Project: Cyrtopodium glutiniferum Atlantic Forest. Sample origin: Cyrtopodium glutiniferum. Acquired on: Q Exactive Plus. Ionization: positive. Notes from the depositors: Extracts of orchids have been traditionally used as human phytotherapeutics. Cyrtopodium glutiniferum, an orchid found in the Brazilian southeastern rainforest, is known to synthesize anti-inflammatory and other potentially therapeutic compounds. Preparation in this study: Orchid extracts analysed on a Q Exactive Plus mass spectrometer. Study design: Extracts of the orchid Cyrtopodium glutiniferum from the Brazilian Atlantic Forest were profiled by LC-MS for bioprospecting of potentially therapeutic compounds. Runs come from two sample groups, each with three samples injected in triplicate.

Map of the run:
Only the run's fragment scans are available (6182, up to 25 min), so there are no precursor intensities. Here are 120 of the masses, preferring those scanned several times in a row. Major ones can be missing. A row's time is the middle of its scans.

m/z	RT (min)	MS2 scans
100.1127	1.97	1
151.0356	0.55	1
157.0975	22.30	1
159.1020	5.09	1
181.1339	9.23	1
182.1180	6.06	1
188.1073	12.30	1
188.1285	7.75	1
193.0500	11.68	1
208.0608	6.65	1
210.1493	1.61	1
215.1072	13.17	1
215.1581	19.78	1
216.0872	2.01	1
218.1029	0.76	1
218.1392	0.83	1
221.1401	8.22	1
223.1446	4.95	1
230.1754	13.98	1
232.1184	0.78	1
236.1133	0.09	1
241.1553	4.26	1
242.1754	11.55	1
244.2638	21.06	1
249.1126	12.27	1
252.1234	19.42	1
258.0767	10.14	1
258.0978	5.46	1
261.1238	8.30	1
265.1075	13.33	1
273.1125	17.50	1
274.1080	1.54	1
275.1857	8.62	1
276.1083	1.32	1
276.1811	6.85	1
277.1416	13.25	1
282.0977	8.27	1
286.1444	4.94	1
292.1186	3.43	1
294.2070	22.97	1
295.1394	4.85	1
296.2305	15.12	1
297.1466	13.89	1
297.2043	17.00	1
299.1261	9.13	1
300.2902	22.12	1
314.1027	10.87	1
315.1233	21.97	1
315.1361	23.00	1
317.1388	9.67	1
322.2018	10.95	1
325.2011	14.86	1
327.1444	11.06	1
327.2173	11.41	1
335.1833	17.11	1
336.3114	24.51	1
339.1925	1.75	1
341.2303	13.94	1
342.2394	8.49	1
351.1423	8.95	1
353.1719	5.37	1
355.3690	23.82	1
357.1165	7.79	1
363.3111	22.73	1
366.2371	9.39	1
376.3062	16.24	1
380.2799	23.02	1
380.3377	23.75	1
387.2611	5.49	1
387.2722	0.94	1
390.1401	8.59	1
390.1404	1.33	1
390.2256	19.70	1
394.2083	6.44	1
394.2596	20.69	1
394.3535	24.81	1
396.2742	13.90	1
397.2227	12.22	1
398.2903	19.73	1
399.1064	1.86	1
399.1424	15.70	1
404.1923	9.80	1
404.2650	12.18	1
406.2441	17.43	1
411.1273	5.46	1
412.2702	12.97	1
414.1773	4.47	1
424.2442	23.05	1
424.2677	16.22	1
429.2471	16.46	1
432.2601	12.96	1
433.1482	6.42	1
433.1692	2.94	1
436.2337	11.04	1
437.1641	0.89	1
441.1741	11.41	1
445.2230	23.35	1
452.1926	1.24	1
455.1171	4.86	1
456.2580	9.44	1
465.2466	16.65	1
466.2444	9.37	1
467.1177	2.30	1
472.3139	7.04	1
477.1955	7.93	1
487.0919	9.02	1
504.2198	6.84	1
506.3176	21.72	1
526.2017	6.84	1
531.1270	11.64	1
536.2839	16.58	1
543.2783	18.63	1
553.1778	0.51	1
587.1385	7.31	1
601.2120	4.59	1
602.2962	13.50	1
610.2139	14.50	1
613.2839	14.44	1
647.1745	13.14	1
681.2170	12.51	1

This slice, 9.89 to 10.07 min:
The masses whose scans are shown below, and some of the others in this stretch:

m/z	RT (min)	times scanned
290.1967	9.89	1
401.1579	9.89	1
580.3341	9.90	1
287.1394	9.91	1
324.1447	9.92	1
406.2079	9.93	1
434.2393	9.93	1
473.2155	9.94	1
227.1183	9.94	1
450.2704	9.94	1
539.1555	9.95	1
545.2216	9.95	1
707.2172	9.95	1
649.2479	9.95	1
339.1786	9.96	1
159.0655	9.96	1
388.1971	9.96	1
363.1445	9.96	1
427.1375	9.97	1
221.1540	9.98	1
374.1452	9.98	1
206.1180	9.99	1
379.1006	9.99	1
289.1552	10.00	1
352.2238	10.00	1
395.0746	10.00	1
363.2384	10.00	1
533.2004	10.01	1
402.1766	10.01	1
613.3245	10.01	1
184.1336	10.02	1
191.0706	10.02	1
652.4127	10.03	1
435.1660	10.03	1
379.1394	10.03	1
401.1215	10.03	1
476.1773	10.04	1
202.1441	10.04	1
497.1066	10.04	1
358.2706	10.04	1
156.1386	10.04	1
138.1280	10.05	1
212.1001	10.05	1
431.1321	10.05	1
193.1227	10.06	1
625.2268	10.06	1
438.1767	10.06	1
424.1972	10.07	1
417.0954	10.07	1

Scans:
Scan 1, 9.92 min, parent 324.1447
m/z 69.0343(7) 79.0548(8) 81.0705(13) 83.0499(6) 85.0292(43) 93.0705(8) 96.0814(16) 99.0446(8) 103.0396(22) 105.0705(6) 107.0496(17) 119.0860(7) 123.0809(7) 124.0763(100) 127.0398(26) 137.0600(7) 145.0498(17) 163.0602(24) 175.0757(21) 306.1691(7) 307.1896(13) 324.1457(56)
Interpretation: Ion formula C16H22NO6+; adduct and structure open. Estimated probability 0.93.
Fragment ions:
324.1457 = precursor
175.0757 = C11H11O2+
163.0602 = C6H11O5+
145.0498 = C6H9O4+
137.0600 = C8H9O2+
127.0398 = C6H7O3+
124.0763 = C7H10NO+
123.0809 = C8H11O+
119.0860 = C9H11+
107.0496 = C7H7O+
105.0705 = C8H9+
103.0396 = C4H7O3+
99.0446 = C5H7O2+
96.0814 = C6H10N+
93.0705 = C7H9+
85.0292 = C4H5O2+
83.0499 = C5H7O+
81.0705 = C6H9+
79.0548 = C6H7+
69.0343 = C4H5O+

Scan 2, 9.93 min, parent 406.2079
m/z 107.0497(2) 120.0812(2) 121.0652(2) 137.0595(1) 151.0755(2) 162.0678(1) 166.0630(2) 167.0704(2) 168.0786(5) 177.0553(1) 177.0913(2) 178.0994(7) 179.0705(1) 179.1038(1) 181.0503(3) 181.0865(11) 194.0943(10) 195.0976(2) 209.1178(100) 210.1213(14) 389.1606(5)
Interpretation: Ion C18H32NO9+, likely [M+NH4]+ of C18H28O9; structure open. Estimated probability 0.98.
Fragment ions:
209.1178 = C12H17O3+
194.0943 = C11H14O3+•
181.0865 = C10H13O3+

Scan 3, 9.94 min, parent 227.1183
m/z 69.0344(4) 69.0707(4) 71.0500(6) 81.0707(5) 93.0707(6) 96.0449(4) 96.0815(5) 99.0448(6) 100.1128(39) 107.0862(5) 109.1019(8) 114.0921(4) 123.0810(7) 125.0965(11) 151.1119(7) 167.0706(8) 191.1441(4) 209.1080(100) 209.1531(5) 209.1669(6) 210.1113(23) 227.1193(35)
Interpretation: Ion formula C14H15N2O+; adduct and structure open. Estimated probability 0.95.
Fragment ions:
227.1193 = precursor
209.1080 = C14H13N2+ loss of H2O
123.0810 = C8H11O+
107.0862 = C8H11+
96.0815 = C6H10N+
93.0707 = C7H9+
81.0707 = C6H9+
71.0500 = C4H7O+
69.0707 = C5H9+
69.0344 = C4H5O+

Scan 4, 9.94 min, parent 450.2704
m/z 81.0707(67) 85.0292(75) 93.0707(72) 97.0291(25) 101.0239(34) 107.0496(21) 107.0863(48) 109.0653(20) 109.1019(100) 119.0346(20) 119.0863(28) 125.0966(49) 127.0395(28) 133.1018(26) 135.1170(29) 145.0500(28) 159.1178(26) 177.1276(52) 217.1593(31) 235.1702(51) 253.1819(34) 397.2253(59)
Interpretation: Ion C21H40NO9+, likely [M+NH4]+ of C21H36O9; structure open. Estimated probability 0.91.
Fragment ions:
397.2253 = C21H33O7+ loss of 2 H2O + NH3
253.1819 = C15H25O3+
235.1702 = C15H23O2+
217.1593 = C15H21O+
177.1276 = C12H17O+
159.1178 = C12H15+
145.0500 = C6H9O4+
135.1170 = C10H15+
133.1018 = C10H13+
127.0395 = C6H7O3+
125.0966 = C8H13O+
119.0863 = C9H11+
119.0346 = C4H7O4+
109.1019 = C8H13+
109.0653 = C7H9O+
107.0863 = C8H11+
107.0496 = C7H7O+
101.0239 = C4H5O3+
97.0291 = C5H5O2+
93.0707 = C7H9+
85.0292 = C4H5O2+
81.0707 = C6H9+

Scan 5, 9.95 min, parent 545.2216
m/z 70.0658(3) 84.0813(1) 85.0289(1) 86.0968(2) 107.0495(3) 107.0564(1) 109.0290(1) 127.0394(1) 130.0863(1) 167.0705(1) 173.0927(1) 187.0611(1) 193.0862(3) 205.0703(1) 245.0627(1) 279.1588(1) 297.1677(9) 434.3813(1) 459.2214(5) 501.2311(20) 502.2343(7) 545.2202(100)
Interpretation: Low-mass fragments fit 107.0495 C7H7O+, 86.0968 C5H12N+, 84.0813 C5H10N+, 70.0658 C4H8N+. No confident formula. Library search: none.

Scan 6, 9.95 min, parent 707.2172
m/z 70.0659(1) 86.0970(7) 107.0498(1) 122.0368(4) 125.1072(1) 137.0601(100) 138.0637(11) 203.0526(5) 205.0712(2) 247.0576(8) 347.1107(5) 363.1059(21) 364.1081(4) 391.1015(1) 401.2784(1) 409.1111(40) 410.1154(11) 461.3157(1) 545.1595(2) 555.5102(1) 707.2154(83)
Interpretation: Ion C31H40NaO17+, likely [M+Na]+ of C31H40O17; structure open. Estimated probability 0.96.
Fragment ions:
707.2154 = precursor
363.1059 = C16H20NaO8+
137.0601 = C8H9O2+

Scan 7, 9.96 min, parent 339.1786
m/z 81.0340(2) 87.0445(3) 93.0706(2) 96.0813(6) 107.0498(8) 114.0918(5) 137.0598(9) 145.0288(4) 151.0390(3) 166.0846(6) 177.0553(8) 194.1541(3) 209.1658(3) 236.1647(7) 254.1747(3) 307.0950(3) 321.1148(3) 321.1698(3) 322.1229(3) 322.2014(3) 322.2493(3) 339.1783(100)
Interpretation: Mass differences fit H2O to 321.1698. Low-mass fragments fit 114.0918 C6H12NO+, 107.0498 C7H7O+, 96.0813 C6H10N+, 93.0706 C7H9+, 87.0445 C4H7O2+, 81.0340 C5H5O+. No confident formula. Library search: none.

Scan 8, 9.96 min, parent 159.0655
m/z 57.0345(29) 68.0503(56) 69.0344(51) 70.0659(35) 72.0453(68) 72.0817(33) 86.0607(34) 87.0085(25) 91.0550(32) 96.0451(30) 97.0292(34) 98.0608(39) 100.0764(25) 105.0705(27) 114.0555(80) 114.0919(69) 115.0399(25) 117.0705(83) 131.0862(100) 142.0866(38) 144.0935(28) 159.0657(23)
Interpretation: Low-mass fragments fit 115.0399 C5H7O3+, 114.0555 C5H8NO2+, 105.0705 C8H9+, 98.0608 C5H8NO+, 97.0292 C5H5O2+, 96.0451 C5H6NO+, 91.0550 C7H7+, 87.0085 C3H3O3+, 86.0607 C4H8NO+, 69.0344 C4H5O+, 68.0503 C4H6N+. No confident formula. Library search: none.

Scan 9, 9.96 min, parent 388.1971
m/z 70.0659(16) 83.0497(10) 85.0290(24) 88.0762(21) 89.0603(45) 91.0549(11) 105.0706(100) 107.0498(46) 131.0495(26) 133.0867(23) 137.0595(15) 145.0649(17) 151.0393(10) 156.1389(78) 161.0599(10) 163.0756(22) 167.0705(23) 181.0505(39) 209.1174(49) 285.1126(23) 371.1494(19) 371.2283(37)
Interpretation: Ion formula C18H30NO8+; adduct and structure open. Estimated probability 0.97.
Fragment ions:
209.1174 = C12H17O3+
181.0505 = C9H9O4+
167.0705 = C9H11O3+
163.0756 = C10H11O2+
161.0599 = C10H9O2+
156.1389 = C9H18NO+
151.0393 = C8H7O3+
145.0649 = C10H9O+
137.0595 = C8H9O2+
133.0867 = C6H13O3+
131.0495 = C9H7O+
107.0498 = C7H7O+
105.0706 = C8H9+
91.0549 = C7H7+
89.0603 = C4H9O2+
85.0290 = C4H5O2+
83.0497 = C5H7O+

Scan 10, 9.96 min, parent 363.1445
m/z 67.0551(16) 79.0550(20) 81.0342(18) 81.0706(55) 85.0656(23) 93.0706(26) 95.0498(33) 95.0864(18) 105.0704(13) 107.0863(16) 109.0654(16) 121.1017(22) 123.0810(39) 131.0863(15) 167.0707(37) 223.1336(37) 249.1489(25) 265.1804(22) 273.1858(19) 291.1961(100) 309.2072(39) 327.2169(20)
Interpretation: Low-mass fragments fit 131.0863 C10H11+, 123.0810 C8H11O+, 121.1017 C9H13+, 109.0654 C7H9O+, 107.0863 C8H11+, 105.0704 C8H9+, 95.0864 C7H11+, 95.0498 C6H7O+, 93.0706 C7H9+, 85.0656 C5H9O+, 81.0706 C6H9+, 81.0342 C5H5O+, 79.0550 C6H7+, 67.0551 C5H7+. No confident formula. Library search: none.

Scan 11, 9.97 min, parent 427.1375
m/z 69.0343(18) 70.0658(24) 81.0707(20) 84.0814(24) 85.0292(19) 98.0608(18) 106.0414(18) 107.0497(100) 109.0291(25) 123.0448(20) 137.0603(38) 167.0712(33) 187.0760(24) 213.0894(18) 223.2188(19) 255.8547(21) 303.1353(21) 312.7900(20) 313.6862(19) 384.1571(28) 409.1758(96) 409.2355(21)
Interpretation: Elutes with scan 2, and together they fit one molecule, C18H28O9, as [M+NH4]+ there and [M+K]+ here. From this scan alone: Low-mass fragments fit 123.0448 C7H7O2+, 109.0291 C6H5O2+, 107.0497 C7H7O+, 98.0608 C5H8NO+, 85.0292 C4H5O2+, 84.0814 C5H10N+, 81.0707 C6H9+, 70.0658 C4H8N+, 69.0343 C4H5O+. No confident formula. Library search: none.

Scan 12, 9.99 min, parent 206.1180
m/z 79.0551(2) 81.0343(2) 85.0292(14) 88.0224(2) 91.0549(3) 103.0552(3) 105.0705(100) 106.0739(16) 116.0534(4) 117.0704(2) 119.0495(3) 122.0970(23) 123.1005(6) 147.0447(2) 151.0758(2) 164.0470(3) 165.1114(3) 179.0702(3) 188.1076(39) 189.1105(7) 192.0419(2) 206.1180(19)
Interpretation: Ion C12H16NO2+, likely [M+H]+ of C12H15NO2; structure open. Estimated probability 0.83.
Fragment ions:
206.1180 = precursor
188.1076 = C12H14NO+ loss of H2O
122.0970 = C8H12N+ loss of C4H4O2
105.0705 = C8H9+
85.0292 = C4H5O2+
Chance of each structure for C12H15NO2 [M+H]+:
4-oxo-N-(2-phenylethyl)butanamide, O=CCCC(=O)NCCc1ccccc1 (47%)
something else (53%)

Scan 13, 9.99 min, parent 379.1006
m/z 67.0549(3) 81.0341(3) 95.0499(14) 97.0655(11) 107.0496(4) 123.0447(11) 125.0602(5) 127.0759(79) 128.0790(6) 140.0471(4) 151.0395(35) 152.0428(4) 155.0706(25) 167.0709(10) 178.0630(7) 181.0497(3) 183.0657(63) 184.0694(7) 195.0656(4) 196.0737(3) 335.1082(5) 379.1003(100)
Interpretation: Ion C16H20NaO9+, likely [M+Na]+ of C16H20O9; structure open. Another ion of the same compound would help confirm this. Estimated probability 0.92.
Fragment ions:
379.1003 = precursor
195.0656 = C10H11O4+
183.0657 = C9H11O4+
181.0497 = C9H9O4+
167.0709 = C9H11O3+
155.0706 = C8H11O3+
151.0395 = C8H7O3+
127.0759 = C7H11O2+
125.0602 = C7H9O2+
123.0447 = C7H7O2+
107.0496 = C7H7O+
97.0655 = C6H9O+
95.0499 = C6H7O+
81.0341 = C5H5O+
67.0549 = C5H7+

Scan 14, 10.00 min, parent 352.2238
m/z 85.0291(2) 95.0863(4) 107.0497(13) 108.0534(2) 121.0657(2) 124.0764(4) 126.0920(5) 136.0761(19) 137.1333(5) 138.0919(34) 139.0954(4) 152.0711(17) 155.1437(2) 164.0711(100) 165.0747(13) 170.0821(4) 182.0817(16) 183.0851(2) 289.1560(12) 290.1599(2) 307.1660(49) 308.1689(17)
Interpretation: Ion formula probably C18H30N3O4+. Estimated probability 0.53.
Fragment ions:
307.1660 = C16H23N2O4+ loss of C2H7N
289.1560 = C16H21N2O3+
182.0817 = C9H12NO3+
170.0821 = C8H12NO3+
164.0711 = C9H10NO2+
152.0711 = C8H10NO2+
138.0919 = C8H12NO+
137.1333 = C10H17+
136.0761 = C8H10NO+
126.0920 = C7H12NO+
124.0764 = C7H10NO+
107.0497 = C7H7O+
95.0863 = C7H11+

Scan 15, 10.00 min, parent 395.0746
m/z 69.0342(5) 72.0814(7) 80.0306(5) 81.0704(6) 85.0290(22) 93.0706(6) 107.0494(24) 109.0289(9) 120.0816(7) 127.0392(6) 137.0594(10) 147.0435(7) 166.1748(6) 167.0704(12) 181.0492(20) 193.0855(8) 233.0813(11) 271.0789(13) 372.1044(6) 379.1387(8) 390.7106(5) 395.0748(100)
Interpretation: Comes out with scan 13, and the two masses fit one molecule, C16H20O9, as [M+Na]+ there and [M+K]+ here. Going by this scan only: Low-mass fragments fit 127.0392 C6H7O3+, 120.0816 C8H10N+, 109.0289 C6H5O2+, 107.0494 C7H7O+, 93.0706 C7H9+, 85.0290 C4H5O2+, 81.0704 C6H9+, 72.0814 C4H10N+, 69.0342 C4H5O+. No confident formula. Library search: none.

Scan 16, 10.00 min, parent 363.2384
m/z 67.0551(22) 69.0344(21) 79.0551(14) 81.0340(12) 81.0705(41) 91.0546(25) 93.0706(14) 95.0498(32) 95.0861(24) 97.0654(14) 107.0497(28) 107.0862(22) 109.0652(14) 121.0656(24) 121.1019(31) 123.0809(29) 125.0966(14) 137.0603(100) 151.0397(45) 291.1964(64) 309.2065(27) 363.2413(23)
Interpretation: Ion C18H35O7+, likely [M+H]+ of C18H34O7; structure open. Estimated probability 0.89.
Fragment ions:
363.2413 = precursor
291.1964 = C18H27O3+
151.0397 = C8H7O3+
137.0603 = C8H9O2+
125.0966 = C8H13O+
123.0809 = C8H11O+
121.1019 = C9H13+
121.0656 = C8H9O+
109.0652 = C7H9O+
107.0862 = C8H11+
107.0497 = C7H7O+
97.0654 = C6H9O+
95.0861 = C7H11+
95.0498 = C6H7O+
93.0706 = C7H9+
91.0546 = C7H7+
81.0705 = C6H9+
81.0340 = C5H5O+
79.0551 = C6H7+
69.0344 = C4H5O+
67.0551 = C5H7+

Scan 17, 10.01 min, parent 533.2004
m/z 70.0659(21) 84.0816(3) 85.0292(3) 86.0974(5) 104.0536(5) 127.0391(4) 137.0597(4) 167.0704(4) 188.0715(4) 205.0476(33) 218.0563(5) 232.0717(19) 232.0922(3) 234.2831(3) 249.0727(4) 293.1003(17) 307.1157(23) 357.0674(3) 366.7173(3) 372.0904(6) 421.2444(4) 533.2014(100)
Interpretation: Low-mass fragments fit 86.0974 C5H12N+, 85.0292 C4H5O2+, 84.0816 C5H10N+, 70.0659 C4H8N+. No confident formula. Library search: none.

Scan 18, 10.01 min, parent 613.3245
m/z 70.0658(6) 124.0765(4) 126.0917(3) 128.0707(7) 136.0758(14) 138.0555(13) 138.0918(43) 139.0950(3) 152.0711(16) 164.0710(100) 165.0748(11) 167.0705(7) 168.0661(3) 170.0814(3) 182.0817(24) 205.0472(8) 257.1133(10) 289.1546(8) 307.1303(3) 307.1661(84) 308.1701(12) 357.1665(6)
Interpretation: The ion at 307.1661 would be the monomer if this is a proton-bound dimer. Low-mass fragments fit 152.0711 C8H10NO2+, 138.0918 C8H12NO+, 138.0555 C7H8NO2+, 70.0658 C4H8N+. No confident formula. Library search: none.

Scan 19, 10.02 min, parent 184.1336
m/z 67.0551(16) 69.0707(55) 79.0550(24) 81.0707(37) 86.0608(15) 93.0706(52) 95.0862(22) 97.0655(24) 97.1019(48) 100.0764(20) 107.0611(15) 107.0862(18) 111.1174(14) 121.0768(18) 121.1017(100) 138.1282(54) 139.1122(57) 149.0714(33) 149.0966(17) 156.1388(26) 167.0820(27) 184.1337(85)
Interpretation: Ion formula C10H18NO2+; adduct and structure open. Estimated probability 1.00.
Fragment ions:
184.1337 = precursor
156.1388 = C9H18NO+ loss of CO
149.0966 = C10H13O+ loss of H2O + NH3
139.1122 = C9H15O+ loss of CH3NO
138.1282 = C9H16N+ loss of CH2O2
121.1017 = C9H13+ loss of CH5NO2
111.1174 = C8H15+ loss of C2H3NO2
107.0862 = C8H11+ loss of C2H7NO2
100.0764 = C5H10NO+ loss of C5H8O
97.1019 = C7H13+ loss of C3H5NO2
97.0655 = C6H9O+ loss of C4H9NO
95.0862 = C7H11+ loss of C3H7NO2
93.0706 = C7H9+ loss of C3H9NO2
86.0608 = C4H8NO+ loss of C6H10O
81.0707 = C6H9+
79.0550 = C6H7+
69.0707 = C5H9+
67.0551 = C5H7+

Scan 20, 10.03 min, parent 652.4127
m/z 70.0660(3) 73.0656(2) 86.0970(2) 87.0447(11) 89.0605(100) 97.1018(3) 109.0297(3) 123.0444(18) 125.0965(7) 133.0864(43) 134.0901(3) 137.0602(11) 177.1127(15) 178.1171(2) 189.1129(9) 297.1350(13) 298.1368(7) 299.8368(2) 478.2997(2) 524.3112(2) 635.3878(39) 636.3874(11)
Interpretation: [M+NH4]+ of C28H58O15, probably HO-PEG14-OH, OCCOCCOCCOCCOCCOCCOCCOCCOCCOCCOCCOCCOCCOCCO. Estimated probability 0.72.
Fragment ions:
635.3878 = C28H59O15+ loss of NH3
297.1350 = C15H21O6+
189.1129 = C9H17O4+
177.1127 = C8H17O4+ (piece *CCOCCOCCOCCO)
137.0602 = C8H9O2+
133.0864 = C6H13O3+ (piece *CCOCCOCCO)
125.0965 = C8H13O+
123.0444 = C7H7O2+
89.0605 = C4H9O2+ (piece *CCOCCO)
87.0447 = C4H7O2+
Chance of each structure for C28H58O15 [M+NH4]+:
HO-PEG14-OH, OCCOCCOCCOCCOCCOCCOCCOCCOCCOCCOCCOCCOCCOCCO (72%)
something else (28%)

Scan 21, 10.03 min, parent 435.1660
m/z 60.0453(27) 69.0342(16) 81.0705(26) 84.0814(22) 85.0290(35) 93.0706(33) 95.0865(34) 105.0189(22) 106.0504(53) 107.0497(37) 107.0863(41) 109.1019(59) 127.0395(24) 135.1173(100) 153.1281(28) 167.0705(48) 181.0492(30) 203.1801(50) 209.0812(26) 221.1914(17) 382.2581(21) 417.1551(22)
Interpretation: Low-mass fragments fit 153.1281 C10H17O+, 135.1173 C10H15+, 127.0395 C6H7O3+, 109.1019 C8H13+, 107.0863 C8H11+, 107.0497 C7H7O+, 106.0504 C3H8NO3+, 105.0189 C3H5O4+, 95.0865 C7H11+, 93.0706 C7H9+, 85.0290 C4H5O2+, 84.0814 C5H10N+, 81.0705 C6H9+, 69.0342 C4H5O+. No confident formula. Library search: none.

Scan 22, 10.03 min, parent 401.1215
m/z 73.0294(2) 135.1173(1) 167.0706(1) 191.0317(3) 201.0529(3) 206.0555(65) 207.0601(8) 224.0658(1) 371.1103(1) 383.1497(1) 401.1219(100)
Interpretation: Ion C19H22NaO8+, likely [M+Na]+ of C19H22O8; structure open. Estimated probability 0.97.
Fragment ions:
401.1219 = precursor
206.0555 = C9H11NaO4+•
191.0317 = C8H8NaO4+
Chance of each structure for C19H22O8 [M+Na]+:
COc1cc(CO)cc(OC)c1OC(CO)C(O)c1ccc2c(c1)OCO2 (in silico) (6%)
COc1cc(C(=O)C(CO)Oc2c(OC)cc(CO)cc2OC)ccc1O (in silico) (5%)
something else (89%)

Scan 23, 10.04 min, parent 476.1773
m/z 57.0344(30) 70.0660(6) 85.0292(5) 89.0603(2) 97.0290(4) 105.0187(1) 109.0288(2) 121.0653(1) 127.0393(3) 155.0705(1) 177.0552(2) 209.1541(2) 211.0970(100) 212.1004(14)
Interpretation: Ion C20H30NO12+, likely [M+NH4]+ of C20H26O12; structure open. Estimated probability 1.00. Class: Organooxygen compounds.
Fragment ions:
211.0970 = C11H15O4+
85.0292 = C4H5O2+
57.0344 = C3H5O+
Chance of each structure for C20H26O12 [M+NH4]+:
CCC(=O)c1cc(OC)c(OC2OC(COC(=O)CC(=O)O)C(O)C(O)C2O)c(OC)c1 (in silico) (16%)
something else (84%)

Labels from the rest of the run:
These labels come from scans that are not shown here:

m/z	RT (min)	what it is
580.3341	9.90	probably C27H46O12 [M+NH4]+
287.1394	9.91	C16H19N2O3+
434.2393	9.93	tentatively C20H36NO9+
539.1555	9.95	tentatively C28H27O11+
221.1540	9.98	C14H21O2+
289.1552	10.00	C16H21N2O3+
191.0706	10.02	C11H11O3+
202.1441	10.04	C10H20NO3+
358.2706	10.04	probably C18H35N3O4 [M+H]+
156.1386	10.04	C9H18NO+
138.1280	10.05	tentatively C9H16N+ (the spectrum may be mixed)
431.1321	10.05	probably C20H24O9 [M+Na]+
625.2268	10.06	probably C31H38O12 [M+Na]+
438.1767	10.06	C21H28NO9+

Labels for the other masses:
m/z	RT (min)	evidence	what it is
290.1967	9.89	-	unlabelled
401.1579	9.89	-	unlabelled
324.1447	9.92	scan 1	C16H22NO6+
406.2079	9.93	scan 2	probably C18H28O9 [M+NH4]+
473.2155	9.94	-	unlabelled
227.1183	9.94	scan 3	C14H15N2O+
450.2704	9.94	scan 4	probably C21H36O9 [M+NH4]+
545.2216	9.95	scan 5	unlabelled
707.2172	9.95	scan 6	probably C31H40O17 [M+Na]+
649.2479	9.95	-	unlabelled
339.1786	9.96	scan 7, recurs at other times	unlabelled (perhaps background, or a peak's tail)
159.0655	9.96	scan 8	unlabelled
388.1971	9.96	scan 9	C18H30NO8+
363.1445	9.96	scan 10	unlabelled
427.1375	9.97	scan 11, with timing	probably [M+K]+ of the molecule that gives 406.2079 (C18H28O9)
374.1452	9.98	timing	probably [M+NH4]+ of the molecule that gives 379.1006 (C16H20O9)
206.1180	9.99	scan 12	probably C12H15NO2 [M+H]+
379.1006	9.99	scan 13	probably C16H20O9 [M+Na]+
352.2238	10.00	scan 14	tentatively C18H30N3O4+
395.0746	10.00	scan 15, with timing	probably [M+K]+ of the molecule that gives 379.1006 (C16H20O9)
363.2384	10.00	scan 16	probably C18H34O7 [M+H]+
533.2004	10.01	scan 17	unlabelled
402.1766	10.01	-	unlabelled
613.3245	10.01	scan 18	unlabelled
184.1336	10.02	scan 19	C10H18NO2+
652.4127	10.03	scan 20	likely HO-PEG14-OH, C28H58O15 [M+NH4]+, usually a lab contaminant
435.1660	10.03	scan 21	unlabelled
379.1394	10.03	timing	probably [M+H]+ of the molecule that gives 401.1215 (C19H22O8)
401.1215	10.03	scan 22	probably C19H22O8 [M+Na]+
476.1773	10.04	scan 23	probably C20H26O12 [M+NH4]+
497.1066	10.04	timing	probably [M+K]+ of the molecule that gives 476.1773 (C20H26O12)
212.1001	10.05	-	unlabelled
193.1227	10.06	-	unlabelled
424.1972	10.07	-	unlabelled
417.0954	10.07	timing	probably [M+K]+ of the molecule that gives 401.1215 (C19H22O8)

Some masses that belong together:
- At 9.93 min, 2 masses probably come from one molecule, C18H28O9: 406.2079 [M+NH4]+ and 427.1375 [M+K]+.
- At 9.99 min, 3 masses probably come from one molecule, C16H20O9: 379.1006 [M+Na]+, 374.1452 [M+NH4]+ and 395.0746 [M+K]+.
- At 10.03 min, 3 masses probably come from one molecule, C19H22O8: 401.1215 [M+Na]+, 379.1394 [M+H]+ and 417.0954 [M+K]+.
- At 10.04 min, 2 masses probably come from one molecule, C20H26O12: 476.1773 [M+NH4]+ and 497.1066 [M+K]+.